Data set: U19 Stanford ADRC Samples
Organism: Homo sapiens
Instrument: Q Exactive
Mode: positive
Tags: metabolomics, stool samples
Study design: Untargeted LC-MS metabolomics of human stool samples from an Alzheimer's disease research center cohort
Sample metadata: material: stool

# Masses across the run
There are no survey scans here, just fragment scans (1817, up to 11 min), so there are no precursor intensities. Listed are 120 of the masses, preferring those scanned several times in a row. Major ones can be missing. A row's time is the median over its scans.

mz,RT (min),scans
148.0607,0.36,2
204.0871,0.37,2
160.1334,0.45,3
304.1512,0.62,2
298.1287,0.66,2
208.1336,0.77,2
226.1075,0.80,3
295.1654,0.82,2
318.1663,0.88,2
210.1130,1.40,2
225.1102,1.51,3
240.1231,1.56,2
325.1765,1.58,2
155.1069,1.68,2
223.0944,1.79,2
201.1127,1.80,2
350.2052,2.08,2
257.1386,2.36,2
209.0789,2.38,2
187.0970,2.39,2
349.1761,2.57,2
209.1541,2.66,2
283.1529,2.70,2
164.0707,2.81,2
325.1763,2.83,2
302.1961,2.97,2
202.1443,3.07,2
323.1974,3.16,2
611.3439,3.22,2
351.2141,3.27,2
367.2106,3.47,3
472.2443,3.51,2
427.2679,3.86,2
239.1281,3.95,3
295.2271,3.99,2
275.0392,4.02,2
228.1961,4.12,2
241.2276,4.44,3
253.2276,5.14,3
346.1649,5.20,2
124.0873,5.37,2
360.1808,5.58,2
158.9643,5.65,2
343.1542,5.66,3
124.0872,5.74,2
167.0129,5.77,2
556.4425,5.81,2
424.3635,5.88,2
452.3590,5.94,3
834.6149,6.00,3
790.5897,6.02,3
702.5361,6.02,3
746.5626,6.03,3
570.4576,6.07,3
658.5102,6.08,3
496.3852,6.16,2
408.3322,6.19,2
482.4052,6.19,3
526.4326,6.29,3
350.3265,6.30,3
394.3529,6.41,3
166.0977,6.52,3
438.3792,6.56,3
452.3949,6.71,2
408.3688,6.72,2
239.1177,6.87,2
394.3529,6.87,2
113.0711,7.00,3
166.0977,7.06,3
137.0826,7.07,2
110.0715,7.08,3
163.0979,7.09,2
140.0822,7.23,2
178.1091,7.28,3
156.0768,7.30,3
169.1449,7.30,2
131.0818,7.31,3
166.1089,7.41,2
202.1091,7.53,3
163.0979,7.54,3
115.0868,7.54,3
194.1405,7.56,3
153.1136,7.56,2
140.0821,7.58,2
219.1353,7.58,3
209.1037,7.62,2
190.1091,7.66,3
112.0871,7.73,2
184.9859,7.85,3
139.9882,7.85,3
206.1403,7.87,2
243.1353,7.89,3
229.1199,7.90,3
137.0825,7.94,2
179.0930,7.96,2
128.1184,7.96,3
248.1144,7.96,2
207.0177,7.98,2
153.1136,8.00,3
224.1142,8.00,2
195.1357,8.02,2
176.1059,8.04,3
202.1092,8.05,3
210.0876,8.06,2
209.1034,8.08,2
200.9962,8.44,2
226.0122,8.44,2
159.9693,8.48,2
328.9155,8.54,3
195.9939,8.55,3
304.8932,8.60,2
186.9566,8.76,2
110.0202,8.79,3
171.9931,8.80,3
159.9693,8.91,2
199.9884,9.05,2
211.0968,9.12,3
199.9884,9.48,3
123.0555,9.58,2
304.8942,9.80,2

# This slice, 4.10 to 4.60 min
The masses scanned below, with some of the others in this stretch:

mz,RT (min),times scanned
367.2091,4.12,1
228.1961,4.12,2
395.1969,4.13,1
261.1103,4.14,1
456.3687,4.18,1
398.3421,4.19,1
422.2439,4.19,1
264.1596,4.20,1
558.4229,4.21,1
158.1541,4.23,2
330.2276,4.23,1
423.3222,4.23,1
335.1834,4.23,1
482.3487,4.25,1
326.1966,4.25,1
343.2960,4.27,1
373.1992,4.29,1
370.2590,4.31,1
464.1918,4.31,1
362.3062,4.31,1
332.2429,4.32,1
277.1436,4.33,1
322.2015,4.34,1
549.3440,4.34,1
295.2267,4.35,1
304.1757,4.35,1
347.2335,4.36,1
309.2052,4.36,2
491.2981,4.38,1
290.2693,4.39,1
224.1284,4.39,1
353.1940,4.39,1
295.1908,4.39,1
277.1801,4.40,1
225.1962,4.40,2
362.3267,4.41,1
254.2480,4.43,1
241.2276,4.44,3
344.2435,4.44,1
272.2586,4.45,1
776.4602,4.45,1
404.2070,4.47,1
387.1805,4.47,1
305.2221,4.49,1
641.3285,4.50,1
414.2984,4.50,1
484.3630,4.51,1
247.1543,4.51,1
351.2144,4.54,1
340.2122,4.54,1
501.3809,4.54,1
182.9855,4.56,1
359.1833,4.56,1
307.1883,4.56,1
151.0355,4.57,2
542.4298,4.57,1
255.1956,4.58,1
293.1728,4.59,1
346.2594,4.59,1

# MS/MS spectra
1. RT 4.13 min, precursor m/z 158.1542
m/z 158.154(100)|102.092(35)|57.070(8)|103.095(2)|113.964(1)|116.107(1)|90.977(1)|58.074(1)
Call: C9H20NO+; most likely C9H19NO as [M+H]+. No structure assigned. Confidence 0.98.
Annotated peaks:
158.154: precursor
102.092: C5H12NO+ (C4H8 lost)
57.070: C4H9+

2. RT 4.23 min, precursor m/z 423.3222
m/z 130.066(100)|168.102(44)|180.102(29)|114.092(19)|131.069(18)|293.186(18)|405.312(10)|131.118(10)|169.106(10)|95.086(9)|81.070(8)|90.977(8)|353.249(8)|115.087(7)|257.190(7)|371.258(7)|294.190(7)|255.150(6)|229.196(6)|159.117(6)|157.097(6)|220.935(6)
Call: C24H43N2O4+; most likely C24H42N2O4 as [M+H]+. No structure assigned. A better scan would help confirm this. Confidence 0.82.
Annotated peaks:
405.312: C24H41N2O3+ (H2O lost)
293.186: C16H25N2O3+
229.196: C17H25+
180.102: C10H14NO2+
168.102: C9H14NO2+
159.117: C12H15+
157.097: C7H13N2O2+
131.118: C6H15N2O+
130.066: C9H8N+
115.087: C5H11N2O+
114.092: C6H12NO+
95.086: C7H11+
81.070: C6H9+

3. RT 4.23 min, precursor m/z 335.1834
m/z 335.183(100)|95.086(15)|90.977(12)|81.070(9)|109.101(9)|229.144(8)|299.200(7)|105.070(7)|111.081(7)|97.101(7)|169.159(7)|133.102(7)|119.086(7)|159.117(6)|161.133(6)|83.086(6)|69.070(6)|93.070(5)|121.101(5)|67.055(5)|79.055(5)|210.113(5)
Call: [M+Na]+ of C17H28O5; best candidate, uncertain: Arteether, CCOC1OC2OC3(C)CCC4C(C)CCC(C1C)C24OO3. A better scan would help confirm this. Confidence 0.53.
Possible structures for C17H28O5 [M+Na]+ (probability):
Arteether, CCOC1OC2OC3(C)CCC4C(C)CCC(C1C)C24OO3 53%
something else 47%
Annotated peaks:
335.183: precursor
229.144: C12H21O4+
169.159: C11H21O+
161.133: C12H17+
159.117: C12H15+
133.102: C10H13+
121.101: C9H13+
119.086: C9H11+
111.081: C7H11O+
109.101: C8H13+
105.070: C8H9+
97.101: C7H13+
95.086: C7H11+
93.070: C7H9+
83.086: C6H11+
81.070: C6H9+
79.055: C6H7+
69.070: C5H9+
67.055: C5H7+

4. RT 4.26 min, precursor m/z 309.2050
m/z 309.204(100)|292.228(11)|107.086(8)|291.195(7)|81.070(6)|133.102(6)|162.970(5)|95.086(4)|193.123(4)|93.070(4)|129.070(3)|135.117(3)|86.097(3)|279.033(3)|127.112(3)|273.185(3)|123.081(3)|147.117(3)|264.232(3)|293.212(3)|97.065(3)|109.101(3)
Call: Mass differences fit H2O to 291.195, 2 H2O to 273.185. Fragments with one fitting formula: 147.117 C11H15+, 135.117 C10H15+, 133.102 C10H13+, 127.112 C8H15O+, 123.081 C8H11O+, 109.101 C8H13+, 107.086 C8H11+, 97.065 C6H9O+, 95.086 C7H11+, 93.070 C7H9+, 86.097 C5H12N+, 81.070 C6H9+. Commonly read as 86.097 (leucine or isoleucine immonium), though other structures fit.

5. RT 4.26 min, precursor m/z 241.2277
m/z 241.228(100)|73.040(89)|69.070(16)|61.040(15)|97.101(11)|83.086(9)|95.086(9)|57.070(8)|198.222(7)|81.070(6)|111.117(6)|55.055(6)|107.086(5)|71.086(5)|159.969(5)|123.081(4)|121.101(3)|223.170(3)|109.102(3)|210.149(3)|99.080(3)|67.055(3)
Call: C14H29N2O+; most likely C14H28N2O as [M+H]+. No structure assigned. Confidence 0.86.
Possible structures for C14H28N2O [M+H]+ (probability):
4-undecylimidazolidin-2-one, CCCCCCCCCCCC1CNC(=O)N1 8%
5,5-dipentyl-1,3-diazinan-2-one, CCCCCC1(CCCCC)CNC(=O)NC1 7%
4,5,6-tri(propan-2-yl)-1,3-diazepan-2-one, CC(C)C1CNC(=O)NC(C(C)C)C1C(C)C 4%
CCCCCC1(CCCCC)CCNC(=O)N1 (in silico) 3%
something else 78%
Annotated peaks:
241.228: precursor
198.222: C13H28N+ (HNCO lost)
123.081: C8H11O+
111.117: C8H15+
107.086: C8H11+
97.101: C7H13+
95.086: C7H11+
83.086: C6H11+
81.070: C6H9+
73.040: C2H5N2O+
71.086: C5H11+
69.070: C5H9+
57.070: C4H9+
55.055: C4H7+

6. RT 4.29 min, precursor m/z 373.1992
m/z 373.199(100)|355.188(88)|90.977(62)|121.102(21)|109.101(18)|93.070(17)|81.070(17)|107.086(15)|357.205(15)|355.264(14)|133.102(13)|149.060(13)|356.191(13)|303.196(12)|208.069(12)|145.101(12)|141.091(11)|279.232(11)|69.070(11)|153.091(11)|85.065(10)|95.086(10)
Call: C20H30NaO5+; most likely C20H30O5 as [M+Na]+. No structure assigned. Confidence 0.80.
Annotated peaks:
373.199: precursor
355.188: C20H28NaO4+ (H2O lost)
303.196: C19H27O3+ (CH3NaO2 lost)
153.091: C9H13O2+
149.060: C9H9O2+
145.101: C11H13+
141.091: C8H13O2+
133.102: C10H13+
121.102: C9H13+
109.101: C8H13+
107.086: C8H11+
95.086: C7H11+
93.070: C7H9+
85.065: C5H9O+
81.070: C6H9+
69.070: C5H9+

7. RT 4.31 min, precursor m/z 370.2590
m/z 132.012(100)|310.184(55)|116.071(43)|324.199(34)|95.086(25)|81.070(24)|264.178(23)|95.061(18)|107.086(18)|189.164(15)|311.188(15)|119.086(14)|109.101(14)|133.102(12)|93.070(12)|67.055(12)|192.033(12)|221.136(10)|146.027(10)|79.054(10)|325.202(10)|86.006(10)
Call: Best ion formula, uncertain: C20H36NO5+. A better scan would help confirm this.

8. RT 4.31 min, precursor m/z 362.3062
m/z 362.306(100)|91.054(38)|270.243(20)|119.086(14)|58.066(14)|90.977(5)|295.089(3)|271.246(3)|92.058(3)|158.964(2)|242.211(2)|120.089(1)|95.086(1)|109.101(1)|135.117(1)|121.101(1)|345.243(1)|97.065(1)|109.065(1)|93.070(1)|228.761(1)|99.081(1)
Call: Tentatively C[N+](C)(CCCCCCCCCCCCCC(=O)O)Cc1ccccc1 or a related isomer (C23H40NO2, [M]+). Confidence 0.69. Likely class: Benzene and substituted derivatives.
Annotated peaks:
362.306: precursor
270.243: C16H32NO2+ (C7H8 lost)
242.211: C14H28NO2+
119.086: C9H11+
91.054: C7H7+
58.066: C3H8N+

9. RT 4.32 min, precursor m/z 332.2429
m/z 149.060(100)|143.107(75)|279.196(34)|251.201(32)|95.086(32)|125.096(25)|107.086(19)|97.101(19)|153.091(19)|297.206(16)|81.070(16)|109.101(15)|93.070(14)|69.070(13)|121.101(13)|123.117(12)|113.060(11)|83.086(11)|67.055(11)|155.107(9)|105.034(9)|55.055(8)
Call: Tentatively 5-oxoheptadecanedioic acid, O=C(O)CCCCCCCCCCCC(=O)CCCC(=O)O or a related isomer (C17H30O5, [M+NH4]+). Confidence 0.51. Likely class: Fatty Acyls.
Annotated peaks:
297.206: C17H29O4+ (H2O + NH3 lost)
279.196: C17H27O3+ (2 H2O + NH3 lost)
251.201: C16H27O2+
155.107: C9H15O2+
153.091: C9H13O2+
149.060: C9H9O2+
143.107: C8H15O2+
125.096: C8H13O+
123.117: C9H15+
121.101: C9H13+
113.060: C6H9O2+
109.101: C8H13+
107.086: C8H11+
105.034: C7H5O+
97.101: C7H13+
95.086: C7H11+
93.070: C7H9+
83.086: C6H11+
81.070: C6H9+
69.070: C5H9+
67.055: C5H7+
55.055: C4H7+

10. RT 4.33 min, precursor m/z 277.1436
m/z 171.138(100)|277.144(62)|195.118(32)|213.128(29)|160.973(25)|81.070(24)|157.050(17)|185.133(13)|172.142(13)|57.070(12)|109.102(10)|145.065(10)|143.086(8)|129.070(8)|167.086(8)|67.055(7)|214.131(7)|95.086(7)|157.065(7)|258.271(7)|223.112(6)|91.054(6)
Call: The ion is C16H21O4+. Confidence 0.90.
Annotated peaks:
277.144: precursor
223.112: C16H15O+ (3 H2O lost)
213.128: C15H17O+ (CH2O2 + H2O lost)
195.118: C15H15+
185.133: C14H17+ (C2H4O4 lost)
167.086: C13H11+
157.065: C11H9O+
157.050: C7H9O4+
145.065: C10H9O+
143.086: C11H11+
129.070: C10H9+
109.102: C8H13+
95.086: C7H11+
91.054: C7H7+
81.070: C6H9+
67.055: C5H7+
57.070: C4H9+

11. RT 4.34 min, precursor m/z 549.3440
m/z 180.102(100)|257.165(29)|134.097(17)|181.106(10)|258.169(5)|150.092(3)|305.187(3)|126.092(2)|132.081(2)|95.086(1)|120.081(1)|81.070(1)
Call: Fragments with one fitting formula: 134.097 C9H12N+. Tentative formulas, best first: C32H45N4O4+, score 0.37.

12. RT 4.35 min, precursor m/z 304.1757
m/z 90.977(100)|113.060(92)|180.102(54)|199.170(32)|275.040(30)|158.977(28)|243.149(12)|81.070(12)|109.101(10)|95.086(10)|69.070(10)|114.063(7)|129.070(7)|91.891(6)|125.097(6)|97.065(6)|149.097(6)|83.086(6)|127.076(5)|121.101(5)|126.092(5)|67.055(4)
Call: The ion is C14H26NO6+. A better scan would help confirm this. Some main peaks are unassigned, so the spectrum may be mixed.

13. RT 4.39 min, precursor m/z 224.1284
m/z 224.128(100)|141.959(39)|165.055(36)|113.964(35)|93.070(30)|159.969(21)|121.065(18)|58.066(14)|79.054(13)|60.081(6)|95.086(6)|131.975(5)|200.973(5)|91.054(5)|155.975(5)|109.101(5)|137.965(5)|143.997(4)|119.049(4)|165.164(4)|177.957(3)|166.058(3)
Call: The ion is C12H18NO3+. Confidence 1.00.
Annotated peaks:
224.128: precursor
165.055: C9H9O3+ (C3H9N lost)
121.065: C8H9O+
119.049: C8H7O+
109.101: C8H13+
95.086: C7H11+
93.070: C7H9+
91.054: C7H7+
79.054: C6H7+
60.081: C3H10N+
58.066: C3H8N+

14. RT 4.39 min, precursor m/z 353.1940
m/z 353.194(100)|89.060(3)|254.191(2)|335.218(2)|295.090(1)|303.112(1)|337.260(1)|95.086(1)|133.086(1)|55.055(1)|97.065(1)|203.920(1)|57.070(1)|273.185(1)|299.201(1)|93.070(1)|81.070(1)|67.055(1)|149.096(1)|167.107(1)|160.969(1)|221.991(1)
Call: Best ion formula, uncertain: C17H30NaO6+. This ion alone may not settle the call.

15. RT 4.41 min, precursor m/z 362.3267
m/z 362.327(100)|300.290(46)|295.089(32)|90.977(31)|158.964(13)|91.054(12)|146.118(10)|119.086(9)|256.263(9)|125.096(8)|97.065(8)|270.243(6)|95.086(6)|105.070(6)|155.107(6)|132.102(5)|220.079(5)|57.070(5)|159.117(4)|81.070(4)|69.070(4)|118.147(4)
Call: Best ion formula, uncertain: C20H44NO4+. A better scan would help confirm this. Confidence 0.69.
Possible structures for C20H43NO4 [M+H]+ (probability):
CCCCCCCCCCCCN(CCOCCO)CCOCCO 31%
something else 69%
Annotated peaks:
362.327: precursor
300.290: C18H38NO2+ (C2H6O2 lost)
256.263: C16H34NO+
159.117: C12H15+
155.107: C9H15O2+
146.118: C7H16NO2+
132.102: C6H14NO2+
125.096: C8H13O+
119.086: C9H11+
105.070: C8H9+
97.065: C6H9O+
95.086: C7H11+
91.054: C7H7+
81.070: C6H9+
69.070: C5H9+
57.070: C4H9+

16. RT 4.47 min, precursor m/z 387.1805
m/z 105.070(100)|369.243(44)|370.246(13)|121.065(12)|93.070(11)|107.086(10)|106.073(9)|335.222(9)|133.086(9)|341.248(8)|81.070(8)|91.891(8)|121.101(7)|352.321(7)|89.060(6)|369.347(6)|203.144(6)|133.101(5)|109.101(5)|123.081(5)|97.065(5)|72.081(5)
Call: C22H27O6+; most likely C22H26O6 as [M+H]+. No structure assigned. Confidence 0.72.
Possible structures for C22H26O6 [M+H]+ (probability):
Cc1ccc(C2OC3COC(c4ccc(C)cc4)OC3C(C(O)CO)O2)cc1 38%
Cc1cccc(C2OC3COC(c4cccc(C)c4)OC3C(C(O)CO)O2)c1 3%
something else 59%
Annotated peaks:
203.144: C14H19O+
133.101: C10H13+
123.081: C8H11O+
121.101: C9H13+
121.065: C8H9O+
109.101: C8H13+
107.086: C8H11+
105.070: C8H9+
97.065: C6H9O+
93.070: C7H9+
81.070: C6H9+

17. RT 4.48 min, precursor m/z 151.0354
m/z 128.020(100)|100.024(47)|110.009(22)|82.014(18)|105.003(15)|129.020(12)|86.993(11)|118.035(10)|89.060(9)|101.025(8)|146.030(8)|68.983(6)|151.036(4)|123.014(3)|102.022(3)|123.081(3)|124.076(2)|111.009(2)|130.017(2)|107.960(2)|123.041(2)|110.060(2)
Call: Probably not a sample metabolite as such: magnesium adduct ion, MgC5H7N2O2+. Confidence 0.79.

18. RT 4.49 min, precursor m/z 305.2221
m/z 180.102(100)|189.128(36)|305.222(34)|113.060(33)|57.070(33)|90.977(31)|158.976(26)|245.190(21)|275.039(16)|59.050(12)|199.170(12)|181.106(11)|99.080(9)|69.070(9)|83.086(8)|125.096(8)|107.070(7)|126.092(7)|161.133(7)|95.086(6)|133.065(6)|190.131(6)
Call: Fragments with one fitting formula: 161.133 C12H17+, 126.092 C7H12NO+, 125.096 C8H13O+, 113.060 C6H9O2+, 99.080 C6H11O+, 95.086 C7H11+, 83.086 C6H11+, 69.070 C5H9+, 59.050 C3H7O+, 57.070 C4H9+. Tentative formulas, best first: C18H29N2O2+, score 0.13.

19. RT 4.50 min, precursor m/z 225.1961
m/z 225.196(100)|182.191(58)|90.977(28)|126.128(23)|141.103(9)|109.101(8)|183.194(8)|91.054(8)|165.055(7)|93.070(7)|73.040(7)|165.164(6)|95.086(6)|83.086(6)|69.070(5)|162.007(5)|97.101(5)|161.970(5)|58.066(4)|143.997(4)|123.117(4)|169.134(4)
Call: Best ion formula, uncertain: C13H25N2O+. This spectrum alone may not be enough to confirm it. Confidence 0.78.
Annotated peaks:
225.196: precursor
182.191: C12H24N+ (HNCO lost)
169.134: C9H17N2O+ (C4H8 lost)
165.164: C12H21+ (CH4N2O lost)
141.103: C7H13N2O+ (C6H12 lost)
126.128: C8H16N+ (C5H9NO lost)
123.117: C9H15+
109.101: C8H13+
97.101: C7H13+
95.086: C7H11+
93.070: C7H9+
91.054: C7H7+
83.086: C6H11+
73.040: C2H5N2O+
69.070: C5H9+
58.066: C3H8N+

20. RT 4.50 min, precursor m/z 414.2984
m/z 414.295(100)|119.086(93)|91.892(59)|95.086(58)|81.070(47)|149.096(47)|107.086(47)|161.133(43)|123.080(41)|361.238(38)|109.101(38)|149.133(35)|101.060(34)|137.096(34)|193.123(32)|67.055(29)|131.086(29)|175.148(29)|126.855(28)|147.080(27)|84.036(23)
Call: Tentatively CC(CCC(N)=O)C1CCC2C3CCC4CC(O)CCC4(C)C3CC(O)C12C or a related isomer (C24H41NO3, [M+Na]+). Confidence 0.52. Likely class: Steroids and steroid derivatives. This ion alone may not settle the call.
Annotated peaks:
414.295: precursor
193.123: C12H17O2+
175.148: C13H19+
161.133: C12H17+
149.133: C11H17+
149.096: C10H13O+
147.080: C10H11O+
137.096: C9H13O+
131.086: C10H11+
123.080: C8H11O+
119.086: C9H11+
109.101: C8H13+
107.086: C8H11+
101.060: C5H9O2+
95.086: C7H11+
81.070: C6H9+
67.055: C5H7+

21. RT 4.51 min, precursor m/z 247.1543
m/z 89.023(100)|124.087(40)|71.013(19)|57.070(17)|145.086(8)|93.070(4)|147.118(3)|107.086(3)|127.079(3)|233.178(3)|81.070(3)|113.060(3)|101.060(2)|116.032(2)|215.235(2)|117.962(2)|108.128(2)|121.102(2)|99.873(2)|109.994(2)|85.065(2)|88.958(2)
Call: [M+H]+ of C12H22O5; best candidate, uncertain: dibutyl (s)-malate, CCCCOC(=O)CC(O)C(=O)OCCCC. Confidence 0.65. Likely class: Hydroxy acids and derivatives.
Possible structures for C12H22O5 [M+H]+ (probability):
dibutyl (s)-malate, CCCCOC(=O)CC(O)C(=O)OCCCC 65%
something else 35%
Annotated peaks:
145.086: C7H13O3+
89.023: C3H5O3+
71.013: C3H3O2+
57.070: C4H9+

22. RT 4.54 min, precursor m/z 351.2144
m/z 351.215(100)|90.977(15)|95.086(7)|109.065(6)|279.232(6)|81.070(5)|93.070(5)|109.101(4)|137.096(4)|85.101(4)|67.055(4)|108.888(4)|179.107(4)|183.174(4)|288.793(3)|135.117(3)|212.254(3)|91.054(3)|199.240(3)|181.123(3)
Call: C18H32NaO5+; most likely C18H32O5 as [M+Na]+. No structure assigned. This ion alone may not settle the call. Confidence 0.86.
Annotated peaks:
351.215: precursor
183.174: C12H23O+
181.123: C11H17O2+
179.107: C11H15O2+
137.096: C9H13O+
135.117: C10H15+
109.101: C8H13+
109.065: C7H9O+
95.086: C7H11+
93.070: C7H9+
91.054: C7H7+
85.101: C6H13+
81.070: C6H9+
67.055: C5H7+

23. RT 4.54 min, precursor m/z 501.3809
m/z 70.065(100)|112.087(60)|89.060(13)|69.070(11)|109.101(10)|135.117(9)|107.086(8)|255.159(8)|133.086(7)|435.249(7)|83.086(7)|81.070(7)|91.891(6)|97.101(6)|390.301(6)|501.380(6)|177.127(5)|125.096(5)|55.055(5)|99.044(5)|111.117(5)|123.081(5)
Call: Fragments with one fitting formula: 135.117 C10H15+, 133.086 C6H13O3+, 125.096 C8H13O+, 112.087 C5H10N3+, 109.101 C8H13+, 107.086 C8H11+, 99.044 C5H7O2+, 97.101 C7H13+, 89.060 C4H9O2+, 83.086 C6H11+, 81.070 C6H9+, 70.065 C4H8N+, 69.070 C5H9+, 55.055 C4H7+. Commonly read as 70.065 (proline immonium), though other structures fit. Tentative formulas, best first: C29H49N4O3+, score 0.19.

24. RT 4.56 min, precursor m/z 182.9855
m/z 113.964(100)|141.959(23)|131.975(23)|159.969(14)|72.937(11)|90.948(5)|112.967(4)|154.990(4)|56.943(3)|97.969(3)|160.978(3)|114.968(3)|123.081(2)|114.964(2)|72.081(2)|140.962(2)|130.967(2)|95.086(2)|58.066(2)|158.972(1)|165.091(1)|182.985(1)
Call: Likely inorganic or metal-containing ion. Confidence 0.80.

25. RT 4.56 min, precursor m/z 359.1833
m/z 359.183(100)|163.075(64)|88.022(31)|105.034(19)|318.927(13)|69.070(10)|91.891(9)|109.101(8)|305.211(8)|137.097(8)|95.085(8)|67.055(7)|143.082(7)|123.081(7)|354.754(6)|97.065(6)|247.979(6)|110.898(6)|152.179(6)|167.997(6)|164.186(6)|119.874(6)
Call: C19H28NaO5+; most likely C19H28O5 as [M+Na]+. No structure assigned. This ion alone may not settle the call. Confidence 0.84.
Annotated peaks:
359.183: precursor
163.075: C10H11O2+
137.097: C9H13O+
123.081: C8H11O+
109.101: C8H13+
105.034: C7H5O+
97.065: C6H9O+
95.085: C7H11+
69.070: C5H9+
67.055: C5H7+

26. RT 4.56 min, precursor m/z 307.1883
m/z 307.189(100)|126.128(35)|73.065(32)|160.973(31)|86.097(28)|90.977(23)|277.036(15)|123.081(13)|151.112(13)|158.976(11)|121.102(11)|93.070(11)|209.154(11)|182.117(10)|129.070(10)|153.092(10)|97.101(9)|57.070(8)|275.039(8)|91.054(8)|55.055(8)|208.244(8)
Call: Fragments with one fitting formula: 153.092 C9H13O2+, 151.112 C10H15O+, 126.128 C8H16N+, 123.081 C8H11O+, 121.102 C9H13+, 97.101 C7H13+, 93.070 C7H9+, 91.054 C7H7+, 86.097 C5H12N+, 73.065 C4H9O+, 57.070 C4H9+, 55.055 C4H7+. Commonly read as 91.054 (benzyl or tropylium), 86.097 (leucine or isoleucine immonium), though other structures fit.

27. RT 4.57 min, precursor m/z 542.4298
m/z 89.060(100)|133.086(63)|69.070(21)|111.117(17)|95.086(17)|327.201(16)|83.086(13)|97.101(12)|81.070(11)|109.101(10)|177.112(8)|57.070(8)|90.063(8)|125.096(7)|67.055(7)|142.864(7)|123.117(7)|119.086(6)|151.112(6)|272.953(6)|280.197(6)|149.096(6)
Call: Fragments with one fitting formula: 151.112 C10H15O+, 149.096 C10H13O+, 133.086 C6H13O3+, 125.096 C8H13O+, 123.117 C9H15+, 119.086 C9H11+, 111.117 C8H15+, 109.101 C8H13+, 97.101 C7H13+, 95.086 C7H11+, 89.060 C4H9O2+, 83.086 C6H11+, 81.070 C6H9+, 69.070 C5H9+, 67.055 C5H7+, 57.070 C4H9+. Commonly read as 133.086 (polyethylene glycol unit), 89.060 (polyethylene glycol unit), though other structures fit.

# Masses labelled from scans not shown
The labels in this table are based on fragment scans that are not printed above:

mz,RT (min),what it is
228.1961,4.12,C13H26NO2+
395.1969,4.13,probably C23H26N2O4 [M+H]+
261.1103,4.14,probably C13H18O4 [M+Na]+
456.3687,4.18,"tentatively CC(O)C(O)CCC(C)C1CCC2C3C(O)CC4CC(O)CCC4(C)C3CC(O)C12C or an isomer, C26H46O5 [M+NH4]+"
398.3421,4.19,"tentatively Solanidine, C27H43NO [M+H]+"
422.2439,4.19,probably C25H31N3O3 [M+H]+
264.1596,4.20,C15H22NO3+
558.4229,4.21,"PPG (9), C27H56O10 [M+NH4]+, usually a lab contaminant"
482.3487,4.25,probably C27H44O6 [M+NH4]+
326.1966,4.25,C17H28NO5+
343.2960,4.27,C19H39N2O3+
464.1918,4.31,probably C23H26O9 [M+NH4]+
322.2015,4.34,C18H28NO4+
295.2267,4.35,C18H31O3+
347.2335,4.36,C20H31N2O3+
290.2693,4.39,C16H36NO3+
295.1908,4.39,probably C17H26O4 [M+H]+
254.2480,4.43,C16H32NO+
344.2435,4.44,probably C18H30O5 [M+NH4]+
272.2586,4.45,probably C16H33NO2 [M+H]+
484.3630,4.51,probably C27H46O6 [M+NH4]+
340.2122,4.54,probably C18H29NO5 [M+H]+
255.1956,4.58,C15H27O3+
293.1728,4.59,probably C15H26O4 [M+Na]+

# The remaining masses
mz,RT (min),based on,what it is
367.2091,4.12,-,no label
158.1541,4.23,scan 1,probably C9H19NO [M+H]+
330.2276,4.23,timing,probably [M+NH4]+ of the molecule that gives 335.1834 (tentatively Arteether)
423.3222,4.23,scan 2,probably C24H42N2O4 [M+H]+
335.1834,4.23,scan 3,"tentatively Arteether, C17H28O5 [M+Na]+"
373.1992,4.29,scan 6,probably C20H30O5 [M+Na]+
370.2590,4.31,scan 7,tentatively C20H36NO5+
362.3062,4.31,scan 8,"tentatively C[N+](C)(CCCCCCCCCCCCCC(=O)O)Cc1ccccc1 or an isomer, C23H40NO2 [M]+"
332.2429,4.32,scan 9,"tentatively 5-oxoheptadecanedioic acid or an isomer, C17H30O5 [M+NH4]+"
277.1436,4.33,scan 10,C16H21O4+
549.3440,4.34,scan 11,no label
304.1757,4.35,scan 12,probably C14H26NO6+ (the spectrum may be mixed)
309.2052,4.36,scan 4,no label
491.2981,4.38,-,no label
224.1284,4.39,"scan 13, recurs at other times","C12H18NO3+ (perhaps background, or a peak's tail)"
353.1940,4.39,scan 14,tentatively C17H30NaO6+
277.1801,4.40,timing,probably [M+H-H2O]+ of the molecule that gives 295.1908 (C17H26O4)
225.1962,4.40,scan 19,tentatively C13H25N2O+
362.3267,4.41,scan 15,tentatively C20H44NO4+
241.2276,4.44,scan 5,probably C14H28N2O [M+H]+
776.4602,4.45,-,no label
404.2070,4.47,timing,probably [M+NH4]+ of the molecule that gives 387.1805 (C22H26O6)
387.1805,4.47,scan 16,probably C22H26O6 [M+H]+
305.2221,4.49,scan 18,no label
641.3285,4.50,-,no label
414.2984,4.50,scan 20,"tentatively CC(CCC(N)=O)C1CCC2C3CCC4CC(O)CCC4(C)C3CC(O)C12C or an isomer, C24H41NO3 [M+Na]+"
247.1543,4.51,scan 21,"tentatively dibutyl (s)-malate, C12H22O5 [M+H]+, usually a lab contaminant"
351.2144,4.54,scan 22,probably C18H32O5 [M+Na]+
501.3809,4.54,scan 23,no label
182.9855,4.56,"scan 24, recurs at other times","probably an inorganic or metal-containing ion (perhaps background, or a peak's tail)"
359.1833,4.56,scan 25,probably C19H28O5 [M+Na]+
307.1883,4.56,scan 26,no label
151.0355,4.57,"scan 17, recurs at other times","probably a magnesium adduct ion (perhaps background, or a peak's tail)"
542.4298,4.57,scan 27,no label
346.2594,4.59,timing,probably [M+NH4]+ of the molecule that gives 351.2144 (C18H32O5)

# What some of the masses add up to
- At 4.23 min, 2 masses probably come from one molecule, tentatively Arteether (C17H28O5): 335.1834 [M+Na]+ and 330.2276 [M+NH4]+.
- At 4.39 min, 2 masses probably come from one molecule, C17H26O4: 295.1908 [M+H]+ and 277.1801 [M+H-H2O]+.
- At 4.47 min, 2 masses probably come from one molecule, C22H26O6: 387.1805 [M+H]+ and 404.2070 [M+NH4]+.
- At 4.54 min, 2 masses probably come from one molecule, C18H32O5: 351.2144 [M+Na]+ and 346.2594 [M+NH4]+.